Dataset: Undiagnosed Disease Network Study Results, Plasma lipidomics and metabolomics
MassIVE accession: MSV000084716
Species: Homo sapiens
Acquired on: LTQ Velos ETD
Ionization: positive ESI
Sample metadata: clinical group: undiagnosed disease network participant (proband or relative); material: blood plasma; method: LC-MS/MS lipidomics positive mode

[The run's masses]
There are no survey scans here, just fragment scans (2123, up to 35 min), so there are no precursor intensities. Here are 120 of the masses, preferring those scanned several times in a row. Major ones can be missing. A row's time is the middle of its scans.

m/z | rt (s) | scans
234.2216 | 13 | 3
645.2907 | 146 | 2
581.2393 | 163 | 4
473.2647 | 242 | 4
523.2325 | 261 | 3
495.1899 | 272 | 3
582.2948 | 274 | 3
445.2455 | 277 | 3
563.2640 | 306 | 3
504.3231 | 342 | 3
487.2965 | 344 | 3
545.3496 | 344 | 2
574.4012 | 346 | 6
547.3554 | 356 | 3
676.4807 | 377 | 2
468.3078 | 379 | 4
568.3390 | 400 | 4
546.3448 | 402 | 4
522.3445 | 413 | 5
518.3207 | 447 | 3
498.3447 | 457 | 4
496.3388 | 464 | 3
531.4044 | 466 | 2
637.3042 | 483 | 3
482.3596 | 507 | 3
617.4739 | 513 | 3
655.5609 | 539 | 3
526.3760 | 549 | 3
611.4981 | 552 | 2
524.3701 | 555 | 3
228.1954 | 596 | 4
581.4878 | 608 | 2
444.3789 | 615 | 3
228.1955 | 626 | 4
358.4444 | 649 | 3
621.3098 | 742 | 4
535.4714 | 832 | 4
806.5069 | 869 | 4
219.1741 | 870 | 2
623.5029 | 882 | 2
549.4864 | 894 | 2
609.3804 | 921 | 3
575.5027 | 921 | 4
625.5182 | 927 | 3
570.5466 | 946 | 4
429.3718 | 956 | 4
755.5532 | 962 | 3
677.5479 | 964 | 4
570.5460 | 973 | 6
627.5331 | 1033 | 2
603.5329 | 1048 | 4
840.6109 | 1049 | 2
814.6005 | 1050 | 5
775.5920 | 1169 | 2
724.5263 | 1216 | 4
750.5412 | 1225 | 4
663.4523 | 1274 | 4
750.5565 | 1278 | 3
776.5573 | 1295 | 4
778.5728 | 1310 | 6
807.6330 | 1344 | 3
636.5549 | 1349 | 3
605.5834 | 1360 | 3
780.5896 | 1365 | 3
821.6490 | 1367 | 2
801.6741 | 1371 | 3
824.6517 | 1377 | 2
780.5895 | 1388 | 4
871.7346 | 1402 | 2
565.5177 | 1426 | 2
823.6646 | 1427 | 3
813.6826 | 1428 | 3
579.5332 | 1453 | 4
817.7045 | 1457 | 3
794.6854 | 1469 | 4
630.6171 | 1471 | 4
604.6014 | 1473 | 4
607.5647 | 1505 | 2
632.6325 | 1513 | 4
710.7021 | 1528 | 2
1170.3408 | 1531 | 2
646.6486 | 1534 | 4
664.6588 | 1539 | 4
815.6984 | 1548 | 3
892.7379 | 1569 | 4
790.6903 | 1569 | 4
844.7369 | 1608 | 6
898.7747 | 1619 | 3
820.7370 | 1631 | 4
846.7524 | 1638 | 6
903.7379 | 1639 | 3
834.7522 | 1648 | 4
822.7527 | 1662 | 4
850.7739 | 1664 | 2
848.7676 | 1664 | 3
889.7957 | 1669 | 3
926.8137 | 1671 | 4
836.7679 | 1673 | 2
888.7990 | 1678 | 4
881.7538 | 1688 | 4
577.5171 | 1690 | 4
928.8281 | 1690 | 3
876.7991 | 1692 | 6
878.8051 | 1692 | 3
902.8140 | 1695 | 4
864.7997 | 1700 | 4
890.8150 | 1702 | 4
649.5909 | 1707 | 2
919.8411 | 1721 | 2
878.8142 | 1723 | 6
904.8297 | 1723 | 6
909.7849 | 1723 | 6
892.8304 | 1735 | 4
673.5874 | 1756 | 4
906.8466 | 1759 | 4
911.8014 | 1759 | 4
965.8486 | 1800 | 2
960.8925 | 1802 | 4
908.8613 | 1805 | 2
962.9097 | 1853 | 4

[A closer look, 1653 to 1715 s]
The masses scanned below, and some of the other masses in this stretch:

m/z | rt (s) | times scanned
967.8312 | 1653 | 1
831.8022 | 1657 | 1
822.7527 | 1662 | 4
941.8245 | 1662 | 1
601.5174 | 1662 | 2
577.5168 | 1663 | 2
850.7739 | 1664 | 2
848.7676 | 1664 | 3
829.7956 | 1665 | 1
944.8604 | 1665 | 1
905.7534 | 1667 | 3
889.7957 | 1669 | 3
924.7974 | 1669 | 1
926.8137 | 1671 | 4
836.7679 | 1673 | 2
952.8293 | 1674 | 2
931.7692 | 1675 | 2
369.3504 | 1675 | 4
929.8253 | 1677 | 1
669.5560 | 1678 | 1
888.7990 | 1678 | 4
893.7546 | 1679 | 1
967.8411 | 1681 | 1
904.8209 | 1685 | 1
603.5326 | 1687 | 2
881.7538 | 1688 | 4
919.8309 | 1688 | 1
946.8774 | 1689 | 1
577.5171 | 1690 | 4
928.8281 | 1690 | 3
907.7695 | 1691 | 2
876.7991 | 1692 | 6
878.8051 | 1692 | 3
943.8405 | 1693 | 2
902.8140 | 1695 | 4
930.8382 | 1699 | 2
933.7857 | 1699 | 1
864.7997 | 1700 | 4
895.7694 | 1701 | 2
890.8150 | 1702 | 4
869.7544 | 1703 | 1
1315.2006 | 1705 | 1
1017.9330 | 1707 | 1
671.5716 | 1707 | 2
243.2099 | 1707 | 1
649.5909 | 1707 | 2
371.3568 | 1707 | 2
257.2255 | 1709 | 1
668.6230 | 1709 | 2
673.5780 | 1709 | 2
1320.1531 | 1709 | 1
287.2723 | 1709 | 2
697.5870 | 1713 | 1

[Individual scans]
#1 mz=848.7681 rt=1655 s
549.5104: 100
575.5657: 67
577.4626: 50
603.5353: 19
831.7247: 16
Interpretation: Ion formula probably C53H102NO6+.

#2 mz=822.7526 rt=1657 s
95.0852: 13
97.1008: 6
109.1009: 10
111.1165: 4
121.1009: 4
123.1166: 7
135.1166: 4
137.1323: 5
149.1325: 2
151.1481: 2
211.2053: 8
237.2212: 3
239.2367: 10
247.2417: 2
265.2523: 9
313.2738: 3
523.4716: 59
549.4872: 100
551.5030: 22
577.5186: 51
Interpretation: [M+NH4]+ of TG 48:1, C51H96O6 (rule-based lipid annotation).
Annotated peaks:
  m/z 577.5186 C37H69O4+
  m/z 551.5030 C35H67O4+
  m/z 549.4872 C35H65O4+
  m/z 523.4716 C33H63O4+
  m/z 265.2523 C18H33O+
  m/z 239.2367 C16H31O+
  m/z 211.2053 C14H27O+
  m/z 137.1323 C10H17+
  m/z 135.1166 C10H15+
  m/z 123.1166 C9H15+
  m/z 121.1009 C9H13+
  m/z 109.1009 C8H13+
  m/z 97.1008 C7H13+
  m/z 95.0852 C7H11+

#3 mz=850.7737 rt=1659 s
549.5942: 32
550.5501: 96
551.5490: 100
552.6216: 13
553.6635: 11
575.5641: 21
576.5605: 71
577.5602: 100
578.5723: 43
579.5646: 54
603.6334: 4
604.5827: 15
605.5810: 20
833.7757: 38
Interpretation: Ion formula probably C53H102NO6+. The selected precursor is its M+2 isotope peak.

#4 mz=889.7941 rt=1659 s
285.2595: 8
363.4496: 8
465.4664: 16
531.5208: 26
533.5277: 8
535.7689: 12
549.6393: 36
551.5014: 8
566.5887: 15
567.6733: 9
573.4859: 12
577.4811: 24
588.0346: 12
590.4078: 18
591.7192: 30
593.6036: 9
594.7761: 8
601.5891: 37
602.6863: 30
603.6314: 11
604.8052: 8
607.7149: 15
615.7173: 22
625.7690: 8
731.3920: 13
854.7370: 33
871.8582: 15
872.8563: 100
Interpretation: Ion formula probably C55H105N2O6+. Another ion of the same compound would help confirm this.

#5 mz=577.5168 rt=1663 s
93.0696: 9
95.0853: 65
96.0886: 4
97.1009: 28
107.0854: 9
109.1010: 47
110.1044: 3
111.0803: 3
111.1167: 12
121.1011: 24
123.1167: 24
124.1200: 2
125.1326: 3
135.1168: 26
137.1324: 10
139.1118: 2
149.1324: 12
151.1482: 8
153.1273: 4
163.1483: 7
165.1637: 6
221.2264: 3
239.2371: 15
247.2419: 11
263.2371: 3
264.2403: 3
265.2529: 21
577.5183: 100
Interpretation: The ion is C37H69O4+. Confidence 1.00. Likely class: Glycerolipids.
Annotated peaks:
  m/z 577.5183 C37H69O4+ (precursor)
  m/z 265.2529 C18H33O+
  m/z 263.2371 C18H31O+
  m/z 247.2419 C18H31+
  m/z 239.2371 C16H31O+
  m/z 221.2264 C16H29+
  m/z 165.1637 C12H21+
  m/z 163.1483 C12H19+
  m/z 153.1273 C10H17O+
  m/z 151.1482 C11H19+
  m/z 149.1324 C11H17+
  m/z 137.1324 C10H17+
  m/z 135.1168 C10H15+
  m/z 125.1326 C9H17+
  m/z 123.1167 C9H15+
  m/z 121.1011 C9H13+
  m/z 111.1167 C8H15+
  m/z 111.0803 C7H11O+
  m/z 109.1010 C8H13+
  m/z 107.0854 C8H11+
  m/z 97.1009 C7H13+
  m/z 95.0853 C7H11+
  m/z 93.0696 C7H9+

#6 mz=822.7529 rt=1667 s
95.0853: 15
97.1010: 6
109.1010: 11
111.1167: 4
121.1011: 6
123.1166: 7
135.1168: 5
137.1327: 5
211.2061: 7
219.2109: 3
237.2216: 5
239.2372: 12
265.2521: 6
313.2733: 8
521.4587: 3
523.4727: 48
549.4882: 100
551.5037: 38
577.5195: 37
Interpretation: triacylglycerol; TG 48:1; C51H96O6; [M+NH4]+. Only the total of carbons and double bonds is known.
Annotated peaks:
  m/z 577.5195 C37H69O4+
  m/z 551.5037 C35H67O4+
  m/z 549.4882 C35H65O4+
  m/z 523.4727 C33H63O4+
  m/z 313.2733 C19H37O3+
  m/z 265.2521 C18H33O+
  m/z 239.2372 C16H31O+
  m/z 237.2216 C16H29O+
  m/z 211.2061 C14H27O+
  m/z 137.1327 C10H17+
  m/z 135.1168 C10H15+
  m/z 123.1166 C9H15+
  m/z 121.1011 C9H13+
  m/z 111.1167 C8H15+
  m/z 109.1010 C8H13+
  m/z 97.1010 C7H13+
  m/z 95.0853 C7H11+

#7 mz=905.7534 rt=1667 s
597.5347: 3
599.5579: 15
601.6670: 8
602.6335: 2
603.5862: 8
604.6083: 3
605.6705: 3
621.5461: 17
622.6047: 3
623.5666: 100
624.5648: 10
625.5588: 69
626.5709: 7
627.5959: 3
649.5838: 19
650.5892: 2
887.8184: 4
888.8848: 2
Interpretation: Ion formula probably C59H101O6+. This scan alone may not settle the call.

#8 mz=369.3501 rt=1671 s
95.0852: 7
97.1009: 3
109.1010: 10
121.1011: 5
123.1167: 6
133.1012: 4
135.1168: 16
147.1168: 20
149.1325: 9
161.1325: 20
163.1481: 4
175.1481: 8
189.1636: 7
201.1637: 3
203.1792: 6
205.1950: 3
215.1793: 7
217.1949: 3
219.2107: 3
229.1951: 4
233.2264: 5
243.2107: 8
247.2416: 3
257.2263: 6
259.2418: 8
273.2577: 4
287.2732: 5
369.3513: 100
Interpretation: The ion is C27H45+. Confidence 1.00. Likely class: Steroids and steroid derivatives.
Annotated peaks:
  m/z 369.3513 C27H45+ (precursor)
  m/z 287.2732 C21H35+
  m/z 273.2577 C20H33+
  m/z 259.2418 C19H31+
  m/z 257.2263 C19H29+
  m/z 247.2416 C18H31+
  m/z 243.2107 C18H27+
  m/z 233.2264 C17H29+
  m/z 229.1951 C17H25+
  m/z 219.2107 C16H27+
  m/z 217.1949 C16H25+
  m/z 215.1793 C16H23+
  m/z 205.1950 C15H25+
  m/z 203.1792 C15H23+
  m/z 201.1637 C15H21+
  m/z 189.1636 C14H21+
  m/z 175.1481 C13H19+
  m/z 163.1481 C12H19+
  m/z 161.1325 C12H17+
  m/z 149.1325 C11H17+
  m/z 147.1168 C11H15+
  m/z 135.1168 C10H15+
  m/z 133.1012 C10H13+
  m/z 123.1167 C9H15+
  m/z 121.1011 C9H13+
  m/z 109.1010 C8H13+
  m/z 97.1009 C7H13+
  m/z 95.0852 C7H11+

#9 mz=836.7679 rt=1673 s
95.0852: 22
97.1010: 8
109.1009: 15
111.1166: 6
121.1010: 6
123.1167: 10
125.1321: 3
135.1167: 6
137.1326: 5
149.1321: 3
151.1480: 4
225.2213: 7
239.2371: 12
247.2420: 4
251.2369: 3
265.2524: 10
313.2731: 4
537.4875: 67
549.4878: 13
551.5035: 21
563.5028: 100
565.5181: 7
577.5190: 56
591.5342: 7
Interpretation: [M+NH4]+ of TG 49:1, C52H98O6 (rule-based lipid annotation). Sum composition; the individual chains are not resolved.
Annotated peaks:
  m/z 591.5342 C38H71O4+
  m/z 577.5190 C37H69O4+
  m/z 565.5181 C36H69O4+
  m/z 563.5028 C36H67O4+
  m/z 551.5035 C35H67O4+
  m/z 549.4878 C35H65O4+
  m/z 537.4875 C34H65O4+
  m/z 265.2524 C18H33O+
  m/z 239.2371 C16H31O+
  m/z 225.2213 C15H29O+
  m/z 137.1326 C10H17+
  m/z 135.1167 C10H15+
  m/z 123.1167 C9H15+
  m/z 121.1010 C9H13+
  m/z 111.1166 C8H15+
  m/z 109.1009 C8H13+
  m/z 97.1010 C7H13+
  m/z 95.0852 C7H11+

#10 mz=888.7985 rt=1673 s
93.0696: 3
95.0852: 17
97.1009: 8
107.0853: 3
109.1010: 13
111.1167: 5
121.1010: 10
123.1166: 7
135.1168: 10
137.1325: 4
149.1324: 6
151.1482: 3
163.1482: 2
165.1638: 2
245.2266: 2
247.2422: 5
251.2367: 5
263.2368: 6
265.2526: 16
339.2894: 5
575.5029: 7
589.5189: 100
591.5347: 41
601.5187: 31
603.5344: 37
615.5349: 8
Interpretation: Level 3: TG 53:3 | C56H102O6 | [M+NH4]+.
Annotated peaks:
  m/z 615.5349 C40H71O4+
  m/z 603.5344 C39H71O4+
  m/z 601.5187 C39H69O4+
  m/z 591.5347 C38H71O4+
  m/z 589.5189 C38H69O4+
  m/z 575.5029 C37H67O4+
  m/z 339.2894 C21H39O3+
  m/z 265.2526 C18H33O+
  m/z 263.2368 C18H31O+
  m/z 251.2367 C17H31O+
  m/z 247.2422 C18H31+
  m/z 149.1324 C11H17+
  m/z 137.1325 C10H17+
  m/z 135.1168 C10H15+
  m/z 123.1166 C9H15+
  m/z 121.1010 C9H13+
  m/z 111.1167 C8H15+
  m/z 109.1010 C8H13+
  m/z 97.1009 C7H13+
  m/z 95.0852 C7H11+

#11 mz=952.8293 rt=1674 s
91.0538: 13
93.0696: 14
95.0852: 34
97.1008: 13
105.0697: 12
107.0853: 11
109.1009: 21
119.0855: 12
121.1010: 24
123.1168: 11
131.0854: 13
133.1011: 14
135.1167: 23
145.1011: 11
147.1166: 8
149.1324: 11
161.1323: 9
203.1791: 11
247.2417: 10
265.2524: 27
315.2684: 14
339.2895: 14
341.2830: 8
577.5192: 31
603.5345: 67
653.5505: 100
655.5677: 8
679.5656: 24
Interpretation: Lipid: TG 58:6 (C61H106O6, [M+NH4]+).
Annotated peaks:
  m/z 679.5656 C45H75O4+
  m/z 655.5677 C43H75O4+
  m/z 653.5505 C43H73O4+
  m/z 603.5345 C39H71O4+
  m/z 577.5192 C37H69O4+
  m/z 341.2830 C24H37O+
  m/z 339.2895 C21H39O3+
  m/z 315.2684 C22H35O+
  m/z 265.2524 C18H33O+
  m/z 247.2417 C18H31+
  m/z 203.1791 C15H23+
  m/z 161.1323 C12H17+
  m/z 149.1324 C11H17+
  m/z 147.1166 C11H15+
  m/z 145.1011 C11H13+
  m/z 135.1167 C10H15+
  m/z 133.1011 C10H13+
  m/z 131.0854 C10H11+
  m/z 123.1168 C9H15+
  m/z 121.1010 C9H13+
  m/z 119.0855 C9H11+
  m/z 109.1009 C8H13+
  m/z 107.0853 C8H11+
  m/z 105.0697 C8H9+
  m/z 97.1008 C7H13+
  m/z 95.0852 C7H11+
  m/z 93.0696 C7H9+
  m/z 91.0538 C7H7+

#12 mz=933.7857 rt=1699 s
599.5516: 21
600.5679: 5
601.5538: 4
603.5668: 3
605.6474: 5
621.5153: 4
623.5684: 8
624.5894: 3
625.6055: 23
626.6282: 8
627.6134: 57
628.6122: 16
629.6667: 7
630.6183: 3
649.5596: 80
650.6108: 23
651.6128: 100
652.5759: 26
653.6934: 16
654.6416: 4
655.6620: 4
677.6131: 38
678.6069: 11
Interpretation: Ion formula probably C59H106NaO6+. Another ion of the same compound would help confirm this.

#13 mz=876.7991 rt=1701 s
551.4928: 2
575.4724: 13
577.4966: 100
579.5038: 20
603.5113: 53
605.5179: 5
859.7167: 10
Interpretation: Ion formula probably C55H106NO6+. Much of the strong signal is not assigned to this ion.

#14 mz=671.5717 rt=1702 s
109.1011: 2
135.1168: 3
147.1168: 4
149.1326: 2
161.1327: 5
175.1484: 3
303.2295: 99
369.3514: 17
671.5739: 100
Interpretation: Tentative: CE 18:2 (C45H76O2, [M+Na]+). The chain is known only by its carbons and double bonds. Compound class: cholesteryl ester.
Annotated peaks:
  m/z 671.5739 C45H76NaO2+ (precursor)
  m/z 369.3514 C27H45+
  m/z 303.2295 C18H32NaO2+
  m/z 161.1327 C12H17+

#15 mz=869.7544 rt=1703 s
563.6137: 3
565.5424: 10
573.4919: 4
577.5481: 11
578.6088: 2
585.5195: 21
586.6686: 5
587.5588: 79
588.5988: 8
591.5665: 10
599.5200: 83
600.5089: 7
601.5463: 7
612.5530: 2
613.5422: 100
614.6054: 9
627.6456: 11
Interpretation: The ion is C54H102NaO6+. This scan alone may not settle the call.

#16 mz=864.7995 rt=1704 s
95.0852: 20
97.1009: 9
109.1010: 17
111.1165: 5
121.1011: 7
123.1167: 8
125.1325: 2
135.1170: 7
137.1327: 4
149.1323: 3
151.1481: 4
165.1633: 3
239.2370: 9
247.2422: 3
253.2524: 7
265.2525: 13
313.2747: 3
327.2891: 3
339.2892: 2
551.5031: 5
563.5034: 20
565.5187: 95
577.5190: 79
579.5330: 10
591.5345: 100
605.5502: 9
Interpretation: triacylglycerol; TG 51:1; C54H102O6; [M+NH4]+.
Annotated peaks:
  m/z 605.5502 C39H73O4+
  m/z 591.5345 C38H71O4+
  m/z 579.5330 C37H71O4+
  m/z 577.5190 C37H69O4+
  m/z 565.5187 C36H69O4+
  m/z 563.5034 C36H67O4+
  m/z 551.5031 C35H67O4+
  m/z 265.2525 C18H33O+
  m/z 253.2524 C17H33O+
  m/z 239.2370 C16H31O+
  m/z 137.1327 C10H17+
  m/z 135.1170 C10H15+
  m/z 123.1167 C9H15+
  m/z 121.1011 C9H13+
  m/z 111.1165 C8H15+
  m/z 109.1010 C8H13+
  m/z 97.1009 C7H13+
  m/z 95.0852 C7H11+

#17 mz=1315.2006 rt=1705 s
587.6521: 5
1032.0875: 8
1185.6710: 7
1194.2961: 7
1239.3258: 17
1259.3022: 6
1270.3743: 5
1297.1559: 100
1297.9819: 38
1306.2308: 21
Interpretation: Ion formula probably C90H156NO4+. Another ion of the same compound would help confirm this.

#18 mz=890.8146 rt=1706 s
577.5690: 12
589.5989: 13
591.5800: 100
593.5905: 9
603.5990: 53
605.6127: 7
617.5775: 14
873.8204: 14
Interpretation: Ion formula probably C56H108NO6+. This scan alone may not settle the call.

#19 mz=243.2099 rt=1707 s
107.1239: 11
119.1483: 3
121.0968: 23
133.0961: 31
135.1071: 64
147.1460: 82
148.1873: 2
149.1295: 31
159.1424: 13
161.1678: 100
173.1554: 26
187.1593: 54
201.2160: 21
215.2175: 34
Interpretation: The ion is C18H27+. This scan alone may not settle the call. Much of the strong signal is not assigned to this ion.

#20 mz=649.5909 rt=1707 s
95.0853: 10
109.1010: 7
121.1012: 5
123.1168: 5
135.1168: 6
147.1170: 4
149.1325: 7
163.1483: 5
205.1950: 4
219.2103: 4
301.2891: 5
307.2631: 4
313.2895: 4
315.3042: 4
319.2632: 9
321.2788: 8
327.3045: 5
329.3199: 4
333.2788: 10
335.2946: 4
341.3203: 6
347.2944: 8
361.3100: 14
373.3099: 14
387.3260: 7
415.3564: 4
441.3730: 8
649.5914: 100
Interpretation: Elutes with scan 14, and the two masses fit one molecule, C45H76O2, as [M+Na]+ there and [M+H]+ here. The ion is then C45H77O2+.
Annotated peaks:
  m/z 649.5914 C45H77O2+ (precursor)
  m/z 441.3730 C30H49O2+
  m/z 415.3564 C28H47O2+
  m/z 387.3260 C26H43O2+
  m/z 373.3099 C25H41O2+
  m/z 361.3100 C24H41O2+
  m/z 347.2944 C23H39O2+
  m/z 341.3203 C25H41+
  m/z 335.2946 C22H39O2+
  m/z 333.2788 C22H37O2+
  m/z 329.3199 C24H41+
  m/z 327.3045 C24H39+
  m/z 321.2788 C21H37O2+
  m/z 319.2632 C21H35O2+
  m/z 315.3042 C23H39+
  m/z 313.2895 C23H37+
  m/z 307.2631 C20H35O2+
  m/z 301.2891 C22H37+
  m/z 219.2103 C16H27+
  m/z 205.1950 C15H25+
  m/z 163.1483 C12H19+
  m/z 149.1325 C11H17+
  m/z 147.1170 C11H15+
  m/z 135.1168 C10H15+
  m/z 123.1168 C9H15+
  m/z 121.1012 C9H13+
  m/z 109.1010 C8H13+
  m/z 95.0853 C7H11+

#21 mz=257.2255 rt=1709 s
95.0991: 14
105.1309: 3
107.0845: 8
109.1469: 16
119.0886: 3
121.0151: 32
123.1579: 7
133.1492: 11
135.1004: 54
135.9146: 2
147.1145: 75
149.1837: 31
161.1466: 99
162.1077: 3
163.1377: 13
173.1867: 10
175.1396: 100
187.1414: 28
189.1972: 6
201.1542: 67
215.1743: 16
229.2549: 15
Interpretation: The ion is C19H29+. This scan alone may not settle the call. Much of the strong signal is not assigned to this ion.

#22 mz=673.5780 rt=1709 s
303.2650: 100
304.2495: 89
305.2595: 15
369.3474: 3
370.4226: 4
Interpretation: Ion formula probably C45H76NaO2+. The selected precursor is its M+2 isotope peak.

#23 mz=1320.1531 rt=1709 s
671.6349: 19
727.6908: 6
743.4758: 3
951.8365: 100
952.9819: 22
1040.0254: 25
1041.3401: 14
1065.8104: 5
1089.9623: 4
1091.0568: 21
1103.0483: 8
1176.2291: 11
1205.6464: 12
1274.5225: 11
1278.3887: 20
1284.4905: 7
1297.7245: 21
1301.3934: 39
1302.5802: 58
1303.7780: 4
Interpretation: The ion is C90H152NaO4+. Another ion of the same compound would help confirm this.

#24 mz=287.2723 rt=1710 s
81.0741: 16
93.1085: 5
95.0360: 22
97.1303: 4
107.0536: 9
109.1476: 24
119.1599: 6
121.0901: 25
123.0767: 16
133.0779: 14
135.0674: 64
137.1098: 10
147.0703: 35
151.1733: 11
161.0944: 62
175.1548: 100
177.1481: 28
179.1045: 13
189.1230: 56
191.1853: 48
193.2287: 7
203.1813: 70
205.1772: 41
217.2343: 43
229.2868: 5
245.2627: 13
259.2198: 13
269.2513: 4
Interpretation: The ion is C21H35+. This scan alone may not settle the call. Much of the strong signal is not assigned to this ion.

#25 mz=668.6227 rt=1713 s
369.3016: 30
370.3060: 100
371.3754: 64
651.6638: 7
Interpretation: Ion formula probably C45H80NO2+. The selected precursor is its M+2 isotope peak.

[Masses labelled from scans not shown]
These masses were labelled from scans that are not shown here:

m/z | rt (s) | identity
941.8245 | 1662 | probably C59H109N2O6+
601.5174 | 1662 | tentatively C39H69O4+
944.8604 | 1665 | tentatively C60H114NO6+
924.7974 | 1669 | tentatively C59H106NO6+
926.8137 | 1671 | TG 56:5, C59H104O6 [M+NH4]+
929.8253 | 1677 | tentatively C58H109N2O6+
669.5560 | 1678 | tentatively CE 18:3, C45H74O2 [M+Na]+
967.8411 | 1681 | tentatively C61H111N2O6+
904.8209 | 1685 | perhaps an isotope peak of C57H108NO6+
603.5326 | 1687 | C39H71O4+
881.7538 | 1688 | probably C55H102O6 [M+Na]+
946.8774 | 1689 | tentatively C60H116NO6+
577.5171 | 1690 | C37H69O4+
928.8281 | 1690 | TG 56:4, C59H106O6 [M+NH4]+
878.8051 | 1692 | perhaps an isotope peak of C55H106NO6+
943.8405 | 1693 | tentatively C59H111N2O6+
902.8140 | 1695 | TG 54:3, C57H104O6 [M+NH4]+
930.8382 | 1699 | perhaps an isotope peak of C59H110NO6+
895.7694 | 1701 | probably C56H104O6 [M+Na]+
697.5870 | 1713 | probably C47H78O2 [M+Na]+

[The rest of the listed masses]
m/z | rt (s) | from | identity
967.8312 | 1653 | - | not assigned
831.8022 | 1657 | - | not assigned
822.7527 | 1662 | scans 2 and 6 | TG 48:1, C51H96O6 [M+NH4]+
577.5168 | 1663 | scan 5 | C37H69O4+
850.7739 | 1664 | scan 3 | perhaps an isotope peak of C53H102NO6+
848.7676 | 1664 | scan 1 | tentatively C53H102NO6+
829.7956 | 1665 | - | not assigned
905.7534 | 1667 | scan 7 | tentatively C59H101O6+
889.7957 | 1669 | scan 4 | tentatively C55H105N2O6+
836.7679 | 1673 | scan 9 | TG 49:1, C52H98O6 [M+NH4]+
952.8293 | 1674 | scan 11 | TG 58:6, C61H106O6 [M+NH4]+
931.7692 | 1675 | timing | probably [M+Na]+ of the molecule that gives 926.8137 (TG 56:5)
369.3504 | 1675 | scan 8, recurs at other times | C27H45+ (perhaps background, or a peak's tail)
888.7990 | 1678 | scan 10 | TG 53:3, C56H102O6 [M+NH4]+
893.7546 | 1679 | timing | probably [M+Na]+ of the molecule that gives 888.7990 (TG 53:3)
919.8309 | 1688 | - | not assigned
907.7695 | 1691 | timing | probably [M+Na]+ of the molecule that gives 902.8140 (TG 54:3)
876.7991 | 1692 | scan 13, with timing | probably [M+NH4]+ of the molecule that gives 881.7538 (C55H102O6)
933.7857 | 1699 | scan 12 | tentatively C59H106NaO6+
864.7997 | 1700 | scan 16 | TG 51:1, C54H102O6 [M+NH4]+
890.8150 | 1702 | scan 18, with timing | probably [M+NH4]+ of the molecule that gives 895.7694 (C56H104O6)
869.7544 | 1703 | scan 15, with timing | probably [M+Na]+ of the molecule that gives 864.7997 (TG 51:1)
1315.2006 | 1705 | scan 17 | tentatively C90H156NO4+
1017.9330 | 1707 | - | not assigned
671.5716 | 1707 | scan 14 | tentatively CE 18:2 or an isomer, C45H76O2 [M+Na]+
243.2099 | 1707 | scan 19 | probably C18H27+ (the spectrum may be mixed)
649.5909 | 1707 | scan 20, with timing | probably [M+H]+ of the molecule that gives 671.5716 (tentatively CE 18:2 or an isomer)
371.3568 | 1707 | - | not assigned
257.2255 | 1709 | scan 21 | probably C19H29+ (the spectrum may be mixed)
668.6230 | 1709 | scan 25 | perhaps an isotope peak of C45H80NO2+
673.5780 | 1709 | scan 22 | perhaps an isotope peak of C45H76NaO2+
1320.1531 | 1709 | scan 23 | probably C90H152NaO4+
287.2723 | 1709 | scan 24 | probably C21H35+ (the spectrum may be mixed)

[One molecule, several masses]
- At 1671 s, 2 masses probably come from one molecule, TG 56:5 (C59H104O6): 926.8137 [M+NH4]+ and 931.7692 [M+Na]+.
- At 1678 s, 2 masses probably come from one molecule, TG 53:3 (C56H102O6): 888.7990 [M+NH4]+ and 893.7546 [M+Na]+.
- At 1688 s, 2 masses probably come from one molecule, C55H102O6: 881.7538 [M+Na]+ and 876.7991 [M+NH4]+.
- At 1695 s, 2 masses probably come from one molecule, TG 54:3 (C57H104O6): 902.8140 [M+NH4]+ and 907.7695 [M+Na]+.
- At 1700 s, 2 masses probably come from one molecule, TG 51:1 (C54H102O6): 864.7997 [M+NH4]+ and 869.7544 [M+Na]+.
- At 1701 s, 2 masses probably come from one molecule, C56H104O6: 895.7694 [M+Na]+ and 890.8150 [M+NH4]+.
- At 1707 s, 2 masses probably come from one molecule, tentatively CE 18:2 or an isomer (C45H76O2): 671.5716 [M+Na]+ and 649.5909 [M+H]+.